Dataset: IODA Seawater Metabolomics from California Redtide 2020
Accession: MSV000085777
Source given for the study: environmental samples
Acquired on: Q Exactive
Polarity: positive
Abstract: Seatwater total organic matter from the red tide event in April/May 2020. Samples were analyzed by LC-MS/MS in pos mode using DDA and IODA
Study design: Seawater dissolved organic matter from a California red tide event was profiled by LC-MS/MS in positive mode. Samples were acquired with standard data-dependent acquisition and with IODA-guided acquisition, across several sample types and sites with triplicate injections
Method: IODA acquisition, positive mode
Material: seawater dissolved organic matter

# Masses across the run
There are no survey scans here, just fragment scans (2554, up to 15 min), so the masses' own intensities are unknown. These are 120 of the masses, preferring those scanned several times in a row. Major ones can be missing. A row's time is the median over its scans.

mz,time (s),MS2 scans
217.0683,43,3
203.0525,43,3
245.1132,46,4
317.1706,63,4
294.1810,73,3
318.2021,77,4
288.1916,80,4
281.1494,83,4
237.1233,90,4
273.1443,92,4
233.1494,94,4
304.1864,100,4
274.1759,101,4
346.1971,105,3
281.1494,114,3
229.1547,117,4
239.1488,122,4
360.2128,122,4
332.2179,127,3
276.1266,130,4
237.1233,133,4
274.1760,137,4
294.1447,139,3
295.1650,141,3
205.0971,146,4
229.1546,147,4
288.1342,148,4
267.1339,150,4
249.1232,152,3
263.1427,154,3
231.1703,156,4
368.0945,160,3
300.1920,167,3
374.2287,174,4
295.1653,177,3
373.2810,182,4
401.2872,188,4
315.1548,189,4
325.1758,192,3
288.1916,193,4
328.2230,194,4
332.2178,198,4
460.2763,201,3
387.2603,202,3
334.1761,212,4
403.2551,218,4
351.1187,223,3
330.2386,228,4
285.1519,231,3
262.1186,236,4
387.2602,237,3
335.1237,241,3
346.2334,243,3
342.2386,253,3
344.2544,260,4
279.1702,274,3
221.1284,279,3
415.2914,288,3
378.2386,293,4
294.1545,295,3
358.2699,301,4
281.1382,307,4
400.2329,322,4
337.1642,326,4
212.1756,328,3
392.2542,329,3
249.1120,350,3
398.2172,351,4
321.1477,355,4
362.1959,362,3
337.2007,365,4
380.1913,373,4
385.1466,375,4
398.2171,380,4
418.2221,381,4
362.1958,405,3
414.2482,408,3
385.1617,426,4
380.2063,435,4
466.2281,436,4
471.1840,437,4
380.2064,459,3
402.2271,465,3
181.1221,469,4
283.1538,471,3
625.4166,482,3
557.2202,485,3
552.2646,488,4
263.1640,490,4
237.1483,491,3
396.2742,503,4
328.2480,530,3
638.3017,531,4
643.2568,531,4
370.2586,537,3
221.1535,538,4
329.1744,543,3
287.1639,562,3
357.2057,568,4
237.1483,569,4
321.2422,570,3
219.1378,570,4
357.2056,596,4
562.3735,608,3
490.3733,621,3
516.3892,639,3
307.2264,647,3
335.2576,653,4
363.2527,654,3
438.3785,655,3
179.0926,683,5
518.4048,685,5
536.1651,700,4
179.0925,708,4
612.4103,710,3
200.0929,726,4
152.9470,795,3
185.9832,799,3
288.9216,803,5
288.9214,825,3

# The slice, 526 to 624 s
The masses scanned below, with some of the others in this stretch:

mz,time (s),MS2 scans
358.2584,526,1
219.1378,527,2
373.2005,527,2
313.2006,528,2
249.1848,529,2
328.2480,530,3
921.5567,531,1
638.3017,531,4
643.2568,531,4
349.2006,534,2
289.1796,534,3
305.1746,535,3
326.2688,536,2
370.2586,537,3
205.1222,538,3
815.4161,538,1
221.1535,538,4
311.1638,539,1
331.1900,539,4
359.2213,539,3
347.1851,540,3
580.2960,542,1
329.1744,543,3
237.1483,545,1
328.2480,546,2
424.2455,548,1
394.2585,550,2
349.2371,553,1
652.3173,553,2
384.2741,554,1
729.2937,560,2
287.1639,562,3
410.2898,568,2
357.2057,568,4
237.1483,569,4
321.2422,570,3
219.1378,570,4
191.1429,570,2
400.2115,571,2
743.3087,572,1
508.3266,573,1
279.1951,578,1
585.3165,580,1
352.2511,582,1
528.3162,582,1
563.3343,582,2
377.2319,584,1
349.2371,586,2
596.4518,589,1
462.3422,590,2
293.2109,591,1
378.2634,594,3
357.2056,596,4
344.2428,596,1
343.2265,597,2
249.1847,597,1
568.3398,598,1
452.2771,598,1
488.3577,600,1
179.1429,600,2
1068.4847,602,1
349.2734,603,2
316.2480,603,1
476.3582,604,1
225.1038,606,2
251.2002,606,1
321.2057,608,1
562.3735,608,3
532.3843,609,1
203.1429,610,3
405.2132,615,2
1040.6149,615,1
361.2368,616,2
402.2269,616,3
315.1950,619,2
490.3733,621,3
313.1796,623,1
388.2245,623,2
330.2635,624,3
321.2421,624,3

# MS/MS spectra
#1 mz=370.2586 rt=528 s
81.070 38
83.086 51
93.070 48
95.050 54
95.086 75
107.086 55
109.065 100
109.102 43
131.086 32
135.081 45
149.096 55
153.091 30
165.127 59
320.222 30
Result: Composition C20H36NO5+; not identified further. Confidence 1.00.
Fragment ions: 81.070 C6H9+; 83.086 C6H11+; 93.070 C7H9+; 95.050 C6H7O+; 95.086 C7H11+; 107.086 C8H11+; 109.065 C7H9O+; 109.102 C8H13+; 149.096 C10H13O+; 153.091 C9H13O2+; 165.127 C11H17O+; 320.222 C19H30NO3+

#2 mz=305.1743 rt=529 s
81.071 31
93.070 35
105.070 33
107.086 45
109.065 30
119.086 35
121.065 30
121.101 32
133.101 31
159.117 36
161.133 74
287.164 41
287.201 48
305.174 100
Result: Composition C18H25O4+; not identified further. Confidence 1.00.
Fragment ions: 81.071 C6H9+; 93.070 C7H9+; 105.070 C8H9+; 107.086 C8H11+; 109.065 C7H9O+; 119.086 C9H11+; 121.065 C8H9O+; 159.117 C12H15+; 161.133 C12H17+; 287.164 C18H23O3+; 305.174 C18H25O4+ (precursor)

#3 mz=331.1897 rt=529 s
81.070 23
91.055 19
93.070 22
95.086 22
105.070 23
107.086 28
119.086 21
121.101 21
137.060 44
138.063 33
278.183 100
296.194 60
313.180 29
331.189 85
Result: Composition C20H27O4+; not identified further. Confidence 0.98.
Fragment ions: 81.070 C6H9+; 91.055 C7H7+; 93.070 C7H9+; 95.086 C7H11+; 105.070 C8H9+; 107.086 C8H11+; 119.086 C9H11+; 137.060 C8H9O2+; 313.180 C20H25O3+; 331.189 C20H27O4+ (precursor)

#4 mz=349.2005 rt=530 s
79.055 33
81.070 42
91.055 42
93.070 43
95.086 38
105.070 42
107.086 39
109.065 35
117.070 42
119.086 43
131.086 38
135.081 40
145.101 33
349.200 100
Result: Likely formula C20H28O5 ([M+H]+, ion C20H29O5+). Confidence 0.85.
Fragment ions: 79.055 C6H7+; 81.070 C6H9+; 91.055 C7H7+; 93.070 C7H9+; 95.086 C7H11+; 105.070 C8H9+; 107.086 C8H11+; 109.065 C7H9O+; 117.070 C9H9+; 119.086 C9H11+; 349.200 C20H29O5+ (precursor)

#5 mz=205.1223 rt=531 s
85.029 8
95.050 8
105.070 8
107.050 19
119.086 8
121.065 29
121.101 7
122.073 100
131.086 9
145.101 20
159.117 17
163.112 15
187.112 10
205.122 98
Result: Composition C13H17O2+; not identified further. Confidence 1.00.
Fragment ions: 85.029 C4H5O2+; 95.050 C6H7O+; 105.070 C8H9+; 107.050 C7H7O+; 119.086 C9H11+; 121.065 C8H9O+; 122.073 C8H10O+•; 159.117 C12H15+; 163.112 C11H15O+; 187.112 C13H15O+; 205.122 C13H17O2+ (precursor)

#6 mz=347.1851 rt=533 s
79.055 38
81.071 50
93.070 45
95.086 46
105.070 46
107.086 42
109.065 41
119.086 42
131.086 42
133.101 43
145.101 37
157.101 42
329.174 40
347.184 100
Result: Composition C20H27O5+; not identified further. Confidence 0.99.
Fragment ions: 79.055 C6H7+; 81.071 C6H9+; 93.070 C7H9+; 95.086 C7H11+; 105.070 C8H9+; 107.086 C8H11+; 109.065 C7H9O+; 119.086 C9H11+; 157.101 C12H13+; 329.174 C20H25O4+; 347.184 C20H27O5+ (precursor)

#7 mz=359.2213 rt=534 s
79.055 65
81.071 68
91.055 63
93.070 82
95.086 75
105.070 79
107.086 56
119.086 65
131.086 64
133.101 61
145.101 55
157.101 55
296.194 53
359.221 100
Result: Likely formula C22H30O4 ([M+H]+, ion C22H31O4+). Confidence 0.95.
Candidates for C22H30O4 [M+H]+, with the chance of each: Canrenoic acid, CC12CCC(=O)C=C1C=CC1C2CCC2(C)C1CCC2(O)CCC(=O)O 0.24; 13-epi-13-J4-NeuroP, CCC1C(=O)C=CC1C=CC(O)CC=CCC=CCC=CCCC(=O)O 0.04; something else 0.72
Fragment ions: 79.055 C6H7+; 81.071 C6H9+; 91.055 C7H7+; 93.070 C7H9+; 95.086 C7H11+; 105.070 C8H9+; 107.086 C8H11+; 119.086 C9H11+; 157.101 C12H13+; 359.221 C22H31O4+ (precursor)

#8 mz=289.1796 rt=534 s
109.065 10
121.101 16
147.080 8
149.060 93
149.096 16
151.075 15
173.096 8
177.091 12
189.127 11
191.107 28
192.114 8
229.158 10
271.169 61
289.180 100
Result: Composition C18H25O3+; not identified further. Confidence 1.00.
Fragment ions: 109.065 C7H9O+; 147.080 C10H11O+; 149.060 C9H9O2+; 149.096 C10H13O+; 151.075 C9H11O2+; 173.096 C12H13O+; 177.091 C11H13O2+; 189.127 C13H17O+; 191.107 C12H15O2+; 229.158 C16H21O+; 271.169 C18H23O2+; 289.180 C18H25O3+ (precursor)

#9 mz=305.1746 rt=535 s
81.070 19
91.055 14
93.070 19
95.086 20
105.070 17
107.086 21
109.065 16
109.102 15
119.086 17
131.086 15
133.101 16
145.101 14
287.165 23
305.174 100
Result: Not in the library, but it fragments like parthenolide (C=C1C(=O)OC2C1CCC(C)=CCCC1(C)OC21) offset by +56.0262 = +C3H4O. That gives C18H24O4 ([M+H]+). The formula is firmer than the structure.
Fragment ions: 81.070 C6H9+; 91.055 C7H7+; 93.070 C7H9+; 95.086 C7H11+; 105.070 C8H9+; 107.086 C8H11+; 109.065 C7H9O+; 109.102 C8H13+; 119.086 C9H11+; 287.165 C18H23O3+; 305.174 C18H25O4+ (precursor)

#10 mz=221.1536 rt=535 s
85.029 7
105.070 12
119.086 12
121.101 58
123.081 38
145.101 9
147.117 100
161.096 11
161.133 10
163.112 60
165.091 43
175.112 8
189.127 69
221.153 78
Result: Composition C14H21O2+; not identified further. Confidence 1.00.
Fragment ions: 85.029 C4H5O2+; 105.070 C8H9+; 119.086 C9H11+; 123.081 C8H11O+; 147.117 C11H15+; 161.096 C11H13O+; 161.133 C12H17+; 163.112 C11H15O+; 165.091 C10H13O2+; 175.112 C12H15O+; 189.127 C13H17O+; 221.153 C14H21O2+ (precursor)

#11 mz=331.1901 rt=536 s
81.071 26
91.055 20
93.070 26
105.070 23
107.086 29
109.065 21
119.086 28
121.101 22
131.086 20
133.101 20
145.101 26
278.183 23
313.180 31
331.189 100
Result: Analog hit: 4-Androsten-11beta-ol-3,17-dione | CC12CC(O)C3C(CCC4=CC(=O)CCC43C)C1CCC2=O | [M+H]+ | delta +27.9949 | +CO. Ion C20H27O4+, neutral C20H26O4. The link is tentative.
Fragment ions: 81.071 C6H9+; 91.055 C7H7+; 93.070 C7H9+; 105.070 C8H9+; 107.086 C8H11+; 109.065 C7H9O+; 119.086 C9H11+; 331.189 C20H27O4+ (precursor)

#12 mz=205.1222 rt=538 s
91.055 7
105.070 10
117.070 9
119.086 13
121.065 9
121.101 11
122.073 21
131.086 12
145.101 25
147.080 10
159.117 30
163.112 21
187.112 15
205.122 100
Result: Composition C13H17O2+; not identified further. Confidence 0.99.
Fragment ions: 91.055 C7H7+; 105.070 C8H9+; 117.070 C9H9+; 119.086 C9H11+; 121.065 C8H9O+; 122.073 C8H10O+•; 147.080 C10H11O+; 159.117 C12H15+; 163.112 C11H15O+; 187.112 C13H15O+; 205.122 C13H17O2+ (precursor)

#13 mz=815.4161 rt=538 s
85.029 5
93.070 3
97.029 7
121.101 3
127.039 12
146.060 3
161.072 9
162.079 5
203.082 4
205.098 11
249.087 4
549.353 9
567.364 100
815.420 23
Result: By mass alone: 127.039 C6H7O3+, 97.029 C5H5O2+. No formula scored well. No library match.

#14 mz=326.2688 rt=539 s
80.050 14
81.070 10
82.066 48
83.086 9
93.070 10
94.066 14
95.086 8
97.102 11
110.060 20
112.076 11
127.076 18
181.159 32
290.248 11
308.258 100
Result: Composition C19H36NO3+; not identified further. Confidence 0.99.
Fragment ions: 80.050 C5H6N+; 81.070 C6H9+; 82.066 C5H8N+; 83.086 C6H11+; 93.070 C7H9+; 94.066 C6H8N+; 95.086 C7H11+; 97.102 C7H13+; 110.060 C6H8NO+; 112.076 C6H10NO+; 127.076 C7H11O2+; 181.159 C12H21O+; 290.248 C19H32NO+; 308.258 C19H34NO2+

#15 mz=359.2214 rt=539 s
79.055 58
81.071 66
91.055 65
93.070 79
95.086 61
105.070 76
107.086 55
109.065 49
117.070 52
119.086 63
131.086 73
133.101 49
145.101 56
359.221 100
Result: Likely formula C22H30O4 ([M+H]+, ion C22H31O4+). Confidence 0.96.
Candidates for C22H30O4 [M+H]+, with the chance of each: Canrenoic acid, CC12CCC(=O)C=C1C=CC1C2CCC2(C)C1CCC2(O)CCC(=O)O 0.24; 13-epi-13-J4-NeuroP, CCC1C(=O)C=CC1C=CC(O)CC=CCC=CCC=CCCC(=O)O 0.04; something else 0.72
Fragment ions: 79.055 C6H7+; 81.071 C6H9+; 91.055 C7H7+; 93.070 C7H9+; 95.086 C7H11+; 105.070 C8H9+; 107.086 C8H11+; 109.065 C7H9O+; 117.070 C9H9+; 119.086 C9H11+; 359.221 C22H31O4+ (precursor)

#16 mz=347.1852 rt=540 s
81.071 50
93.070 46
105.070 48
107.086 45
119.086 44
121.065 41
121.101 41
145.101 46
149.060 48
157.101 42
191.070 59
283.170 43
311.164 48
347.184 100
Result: Composition C20H27O5+; not identified further. Confidence 1.00.
Fragment ions: 81.071 C6H9+; 93.070 C7H9+; 105.070 C8H9+; 107.086 C8H11+; 119.086 C9H11+; 121.065 C8H9O+; 149.060 C9H9O2+; 157.101 C12H13+; 191.070 C11H11O3+; 283.170 C19H23O2+; 311.164 C20H23O3+; 347.184 C20H27O5+ (precursor)

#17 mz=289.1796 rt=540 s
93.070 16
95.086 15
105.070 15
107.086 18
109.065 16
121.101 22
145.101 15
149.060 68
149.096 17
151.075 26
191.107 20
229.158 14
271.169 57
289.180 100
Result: Likely formula C18H24O3 ([M+H]+, ion C18H25O3+). Confidence 0.85.
Fragment ions: 93.070 C7H9+; 95.086 C7H11+; 105.070 C8H9+; 107.086 C8H11+; 109.065 C7H9O+; 149.060 C9H9O2+; 149.096 C10H13O+; 151.075 C9H11O2+; 191.107 C12H15O2+; 229.158 C16H21O+; 271.169 C18H23O2+; 289.180 C18H25O3+ (precursor)

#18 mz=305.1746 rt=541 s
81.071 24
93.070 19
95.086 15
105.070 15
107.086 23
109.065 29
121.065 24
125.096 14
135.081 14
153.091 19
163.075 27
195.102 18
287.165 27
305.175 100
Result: Composition C18H25O4+; not identified further. Confidence 1.00.
Fragment ions: 81.071 C6H9+; 93.070 C7H9+; 95.086 C7H11+; 105.070 C8H9+; 107.086 C8H11+; 109.065 C7H9O+; 121.065 C8H9O+; 125.096 C8H13O+; 153.091 C9H13O2+; 163.075 C10H11O2+; 195.102 C11H15O3+; 287.165 C18H23O3+; 305.175 C18H25O4+ (precursor)

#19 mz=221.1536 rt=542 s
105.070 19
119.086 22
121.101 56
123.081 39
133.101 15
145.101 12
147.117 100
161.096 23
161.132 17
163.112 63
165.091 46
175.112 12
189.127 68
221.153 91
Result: Composition C14H21O2+; not identified further. Confidence 1.00.
Fragment ions: 105.070 C8H9+; 119.086 C9H11+; 123.081 C8H11O+; 147.117 C11H15+; 161.096 C11H13O+; 161.132 C12H17+; 163.112 C11H15O+; 165.091 C10H13O2+; 175.112 C12H15O+; 189.127 C13H17O+; 221.153 C14H21O2+ (precursor)

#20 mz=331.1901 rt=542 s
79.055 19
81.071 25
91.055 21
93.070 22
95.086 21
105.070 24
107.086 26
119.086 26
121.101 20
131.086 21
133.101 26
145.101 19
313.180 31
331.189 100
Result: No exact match. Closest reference: 9-hydroxy-1,4a-dimethyl-7-propan-2-yl-2,3,4,9,10,10a-hexahydrophenanthrene-1-carboxylic acid, CC(C)c1ccc2c(c1)C(O)CC1C(C)(C(=O)O)CCCC21C ([M+H]+ 317.2111), shifted by +13.9793 (+O -H2). Ion C20H27O4+, neutral C20H26O4. Treat the relationship as a lead only.
Fragment ions: 79.055 C6H7+; 81.071 C6H9+; 91.055 C7H7+; 93.070 C7H9+; 95.086 C7H11+; 105.070 C8H9+; 107.086 C8H11+; 119.086 C9H11+; 331.189 C20H27O4+ (precursor)

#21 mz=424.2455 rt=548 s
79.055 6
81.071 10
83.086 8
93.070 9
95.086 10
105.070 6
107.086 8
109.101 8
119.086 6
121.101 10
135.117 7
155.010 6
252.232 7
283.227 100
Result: Fragments are those of a lysophosphatidylethanolamine. Mass fits LPE 14:1, C19H38NO7P, as [M+H]+.
Fragment ions: 79.055 C6H7+; 81.071 C6H9+; 83.086 C6H11+; 93.070 C7H9+; 95.086 C7H11+; 105.070 C8H9+; 107.086 C8H11+; 109.101 C8H13+; 119.086 C9H11+; 135.117 C10H15+; 155.010 C3H8O5P+; 252.232 C16H30NO+; 283.227 C17H31O3+

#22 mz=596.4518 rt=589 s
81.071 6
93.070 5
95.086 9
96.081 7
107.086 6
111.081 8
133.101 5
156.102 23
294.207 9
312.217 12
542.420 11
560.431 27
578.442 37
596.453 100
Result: Composition C34H62NO7+; not identified further. This scan alone may not settle the call. Confidence 0.97.
Fragment ions: 81.071 C6H9+; 93.070 C7H9+; 95.086 C7H11+; 96.081 C6H10N+; 107.086 C8H11+; 111.081 C7H11O+; 156.102 C8H14NO2+; 294.207 C17H28NO3+; 312.217 C17H30NO4+; 542.420 C34H56NO4+; 560.431 C34H58NO5+; 578.442 C34H60NO6+; 596.453 C34H62NO7+ (precursor)

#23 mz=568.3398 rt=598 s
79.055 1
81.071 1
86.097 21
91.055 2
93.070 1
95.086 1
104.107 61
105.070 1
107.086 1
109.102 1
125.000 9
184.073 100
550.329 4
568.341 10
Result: Lipid: LPC 22:6 (C30H50NO7P, [M+H]+). The chain is known only by its carbons and double bonds.
Fragment ions: 86.097 C5H12N+; 104.107 C5H14NO+; 125.000 C2H6O4P+; 184.073 C5H15NO4P+; 550.329 C30H49NO6P+; 568.341 C30H51NO7P+ (precursor)

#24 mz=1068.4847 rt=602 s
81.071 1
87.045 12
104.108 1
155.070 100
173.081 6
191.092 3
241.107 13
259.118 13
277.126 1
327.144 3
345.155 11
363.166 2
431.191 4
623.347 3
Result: Likely formula C48H74O25 ([M+NH4]+, ion C48H78NO25+). Confidence 0.90. Likely class: Carboxylic acids and derivatives.
Candidates for C48H74O25 [M+NH4]+, with the chance of each: CC(O)CC(=O)OC(C)CC(=O)OC(C)CC(=O)OC(C)CC(=O)OC(C)CC(=O)OC(C)CC(=O)OC(C)CC(=O)OC(C)CC(=O)OC(C)CC(=O)OC(C)CC(=O)OC(C)CC(=O)OC(C)CC(=O)O (in silico) 0.21; something else 0.79
Fragment ions: 87.045 C4H7O2+; 155.070 C8H11O3+; 173.081 C8H13O4+; 241.107 C12H17O5+; 259.118 C12H19O6+; 345.155 C16H25O8+

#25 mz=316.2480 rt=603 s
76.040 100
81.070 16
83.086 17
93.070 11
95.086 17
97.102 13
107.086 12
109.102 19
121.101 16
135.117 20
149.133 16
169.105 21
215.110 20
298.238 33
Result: Composition C17H34NO4+; not identified further. Confidence 1.00. Likely class: Carboxylic acids and derivatives.
Fragment ions: 76.040 C2H6NO2+; 81.070 C6H9+; 83.086 C6H11+; 93.070 C7H9+; 95.086 C7H11+; 97.102 C7H13+; 107.086 C8H11+; 109.102 C8H13+; 135.117 C10H15+; 149.133 C11H17+; 298.238 C17H32NO3+

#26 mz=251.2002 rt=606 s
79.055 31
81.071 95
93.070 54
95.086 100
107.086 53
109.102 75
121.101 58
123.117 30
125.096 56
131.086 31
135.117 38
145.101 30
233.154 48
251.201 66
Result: Composition C16H27O2+; not identified further. Confidence 1.00.
Fragment ions: 79.055 C6H7+; 81.071 C6H9+; 93.070 C7H9+; 95.086 C7H11+; 107.086 C8H11+; 109.102 C8H13+; 123.117 C9H15+; 125.096 C8H13O+; 135.117 C10H15+; 251.201 C16H27O2+ (precursor)

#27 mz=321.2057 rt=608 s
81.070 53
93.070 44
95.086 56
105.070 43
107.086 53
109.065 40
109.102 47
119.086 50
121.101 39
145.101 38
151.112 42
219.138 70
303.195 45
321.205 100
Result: Composition C19H29O4+; not identified further. Confidence 1.00.
Fragment ions: 81.070 C6H9+; 93.070 C7H9+; 95.086 C7H11+; 105.070 C8H9+; 107.086 C8H11+; 109.065 C7H9O+; 109.102 C8H13+; 119.086 C9H11+; 151.112 C10H15O+; 219.138 C14H19O2+; 303.195 C19H27O3+; 321.205 C19H29O4+ (precursor)

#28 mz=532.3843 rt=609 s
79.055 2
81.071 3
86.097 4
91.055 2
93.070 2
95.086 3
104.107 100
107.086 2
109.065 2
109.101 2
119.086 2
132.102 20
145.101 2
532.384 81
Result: Formula C28H53NO8 ([M+H]+), rings plus double bonds: 3. No structure assigned.
Fragment ions: 86.097 C5H12N+; 104.107 C5H14NO+; 132.102 C6H14NO2+; 532.384 C28H54NO8+ (precursor)

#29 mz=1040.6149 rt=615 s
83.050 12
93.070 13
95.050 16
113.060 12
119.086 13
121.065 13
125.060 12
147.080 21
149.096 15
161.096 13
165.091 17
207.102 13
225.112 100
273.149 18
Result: Likely formula C54H86O18 ([M+NH4]+, ion C54H90NO18+). Confidence 0.94.
Fragment ions: 83.050 C5H7O+; 93.070 C7H9+; 95.050 C6H7O+; 113.060 C6H9O2+; 119.086 C9H11+; 121.065 C8H9O+; 125.060 C7H9O2+; 147.080 C10H11O+; 149.096 C10H13O+; 161.096 C11H13O+; 165.091 C10H13O2+; 207.102 C12H15O3+; 225.112 C12H17O4+; 273.149 C17H21O3+

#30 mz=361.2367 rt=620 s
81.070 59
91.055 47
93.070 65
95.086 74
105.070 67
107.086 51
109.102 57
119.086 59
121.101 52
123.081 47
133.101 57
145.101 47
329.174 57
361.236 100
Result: Level 3: related to the [M+H]+ ion of terpestacin, CC1=CCC2(C)C(=O)C(=O)C(=C(C)CO)C2CCC(C)C(O)CCC(C)=CCC1, with -C3H6 (-42.0470 Da). So [M+H]+ of C22H32O4. The formula is firmer than the structure.
Fragment ions: 81.070 C6H9+; 91.055 C7H7+; 93.070 C7H9+; 95.086 C7H11+; 105.070 C8H9+; 107.086 C8H11+; 109.102 C8H13+; 119.086 C9H11+; 123.081 C8H11O+; 361.236 C22H33O4+ (precursor)

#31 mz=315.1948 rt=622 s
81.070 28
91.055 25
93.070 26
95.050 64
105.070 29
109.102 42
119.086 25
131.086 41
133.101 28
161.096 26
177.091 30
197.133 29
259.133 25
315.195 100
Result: Level 3: related to the [M+H]+ ion of 9-hydroxy-1,4a-dimethyl-7-propan-2-yl-2,3,4,9,10,10a-hexahydrophenanthrene-1-carboxylic acid, CC(C)c1ccc2c(c1)C(O)CC1C(C)(C(=O)O)CCCC21C, with -H2 (-2.0157 Da). Ion C20H27O3+, neutral C20H26O3. The scaffold is a hypothesis.
Fragment ions: 81.070 C6H9+; 91.055 C7H7+; 93.070 C7H9+; 95.050 C6H7O+; 105.070 C8H9+; 109.102 C8H13+; 119.086 C9H11+; 161.096 C11H13O+; 197.133 C15H17+; 315.195 C20H27O3+ (precursor)

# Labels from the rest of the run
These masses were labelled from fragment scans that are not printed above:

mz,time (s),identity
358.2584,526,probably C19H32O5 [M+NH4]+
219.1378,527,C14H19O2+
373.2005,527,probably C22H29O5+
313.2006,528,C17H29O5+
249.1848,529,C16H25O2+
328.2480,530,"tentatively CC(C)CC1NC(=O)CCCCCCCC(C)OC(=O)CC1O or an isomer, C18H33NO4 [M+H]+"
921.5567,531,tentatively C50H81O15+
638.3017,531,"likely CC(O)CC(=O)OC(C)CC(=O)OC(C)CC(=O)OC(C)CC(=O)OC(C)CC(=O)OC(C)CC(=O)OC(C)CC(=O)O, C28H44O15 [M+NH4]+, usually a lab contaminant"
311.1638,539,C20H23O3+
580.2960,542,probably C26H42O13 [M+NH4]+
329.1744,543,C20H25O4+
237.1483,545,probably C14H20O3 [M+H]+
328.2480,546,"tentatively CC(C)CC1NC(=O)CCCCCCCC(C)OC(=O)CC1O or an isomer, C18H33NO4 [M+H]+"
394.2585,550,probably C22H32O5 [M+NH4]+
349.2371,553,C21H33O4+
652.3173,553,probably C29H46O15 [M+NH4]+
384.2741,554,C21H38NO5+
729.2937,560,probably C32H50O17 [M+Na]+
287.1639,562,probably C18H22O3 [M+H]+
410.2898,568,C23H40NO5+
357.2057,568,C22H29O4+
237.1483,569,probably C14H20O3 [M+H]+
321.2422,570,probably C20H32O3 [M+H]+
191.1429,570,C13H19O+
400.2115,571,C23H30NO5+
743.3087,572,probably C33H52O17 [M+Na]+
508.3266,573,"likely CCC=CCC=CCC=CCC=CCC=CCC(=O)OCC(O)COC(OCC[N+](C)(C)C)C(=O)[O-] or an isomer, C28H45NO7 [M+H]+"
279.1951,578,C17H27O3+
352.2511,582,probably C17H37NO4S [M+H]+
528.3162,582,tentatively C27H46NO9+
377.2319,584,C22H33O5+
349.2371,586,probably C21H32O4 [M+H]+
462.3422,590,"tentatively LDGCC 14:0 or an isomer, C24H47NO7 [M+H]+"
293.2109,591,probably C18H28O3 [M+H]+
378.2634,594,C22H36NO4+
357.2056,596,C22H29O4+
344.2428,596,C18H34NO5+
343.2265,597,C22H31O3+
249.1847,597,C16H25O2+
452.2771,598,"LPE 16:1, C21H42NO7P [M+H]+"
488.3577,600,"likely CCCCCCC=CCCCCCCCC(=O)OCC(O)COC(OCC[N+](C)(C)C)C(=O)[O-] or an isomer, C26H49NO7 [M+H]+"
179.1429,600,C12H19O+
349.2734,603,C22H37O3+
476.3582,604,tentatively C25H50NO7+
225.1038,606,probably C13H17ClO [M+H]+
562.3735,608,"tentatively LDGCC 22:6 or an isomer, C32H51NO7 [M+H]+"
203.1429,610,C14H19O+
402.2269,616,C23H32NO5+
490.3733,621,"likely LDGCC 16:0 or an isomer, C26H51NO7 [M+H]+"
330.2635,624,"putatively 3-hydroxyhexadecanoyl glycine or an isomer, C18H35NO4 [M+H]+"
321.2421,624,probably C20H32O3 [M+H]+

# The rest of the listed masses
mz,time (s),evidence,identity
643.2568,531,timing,"probably [M+Na]+ of the molecule that gives 638.3017 (C28H44O15), usually a lab contaminant"
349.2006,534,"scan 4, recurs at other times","probably C20H28O5 [M+H]+ (perhaps background, or a peak's tail)"
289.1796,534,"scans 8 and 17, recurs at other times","probably C18H24O3 [M+H]+ (perhaps background, or a peak's tail)"
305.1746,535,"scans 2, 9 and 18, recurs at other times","probably C18H24O4 [M+H]+ (perhaps background, or a peak's tail)"
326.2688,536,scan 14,C19H36NO3+
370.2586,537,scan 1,C20H36NO5+
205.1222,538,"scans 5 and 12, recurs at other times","C13H17O2+ (perhaps background, or a peak's tail)"
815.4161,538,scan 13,unlabelled
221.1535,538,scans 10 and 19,C14H21O2+
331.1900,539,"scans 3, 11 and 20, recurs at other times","probably C20H26O4 [M+H]+ (perhaps background, or a peak's tail)"
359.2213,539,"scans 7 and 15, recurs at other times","probably C22H30O4 [M+H]+ (perhaps background, or a peak's tail)"
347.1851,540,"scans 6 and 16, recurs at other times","C20H27O5+ (perhaps background, or a peak's tail)"
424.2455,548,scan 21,"LPE 14:1, C19H38NO7P [M+H]+"
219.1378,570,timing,probably [M+H-H2O]+ of the molecule that gives 237.1483 (C14H20O3)
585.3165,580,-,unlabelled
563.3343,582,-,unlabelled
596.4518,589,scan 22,probably C34H62NO7+
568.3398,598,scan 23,"LPC 22:6, C30H50NO7P [M+H]+"
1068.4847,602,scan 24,probably C48H74O25 [M+NH4]+
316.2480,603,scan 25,C17H34NO4+
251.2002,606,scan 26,C16H27O2+
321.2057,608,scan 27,C19H29O4+
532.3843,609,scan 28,probably C28H53NO8 [M+H]+
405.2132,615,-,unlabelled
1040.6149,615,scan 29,probably C54H86O18 [M+NH4]+
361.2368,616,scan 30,probably C22H32O4 [M+H]+
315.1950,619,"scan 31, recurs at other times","probably C20H26O3 [M+H]+ (perhaps background, or a peak's tail)"
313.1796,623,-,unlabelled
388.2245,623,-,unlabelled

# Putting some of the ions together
- At 531 s, 2 masses probably come from one molecule, likely CC(O)CC(=O)OC(C)CC(=O)OC(C)CC(=O)OC(C)CC(=O)OC(C)CC(=O)OC(C)CC(=O)OC(C)CC(=O)O (C28H44O15), usually a lab contaminant: 638.3017 [M+NH4]+ and 643.2568 [M+Na]+.
- At 569 s, 2 masses probably come from one molecule, C14H20O3: 237.1483 [M+H]+ and 219.1378 [M+H-H2O]+.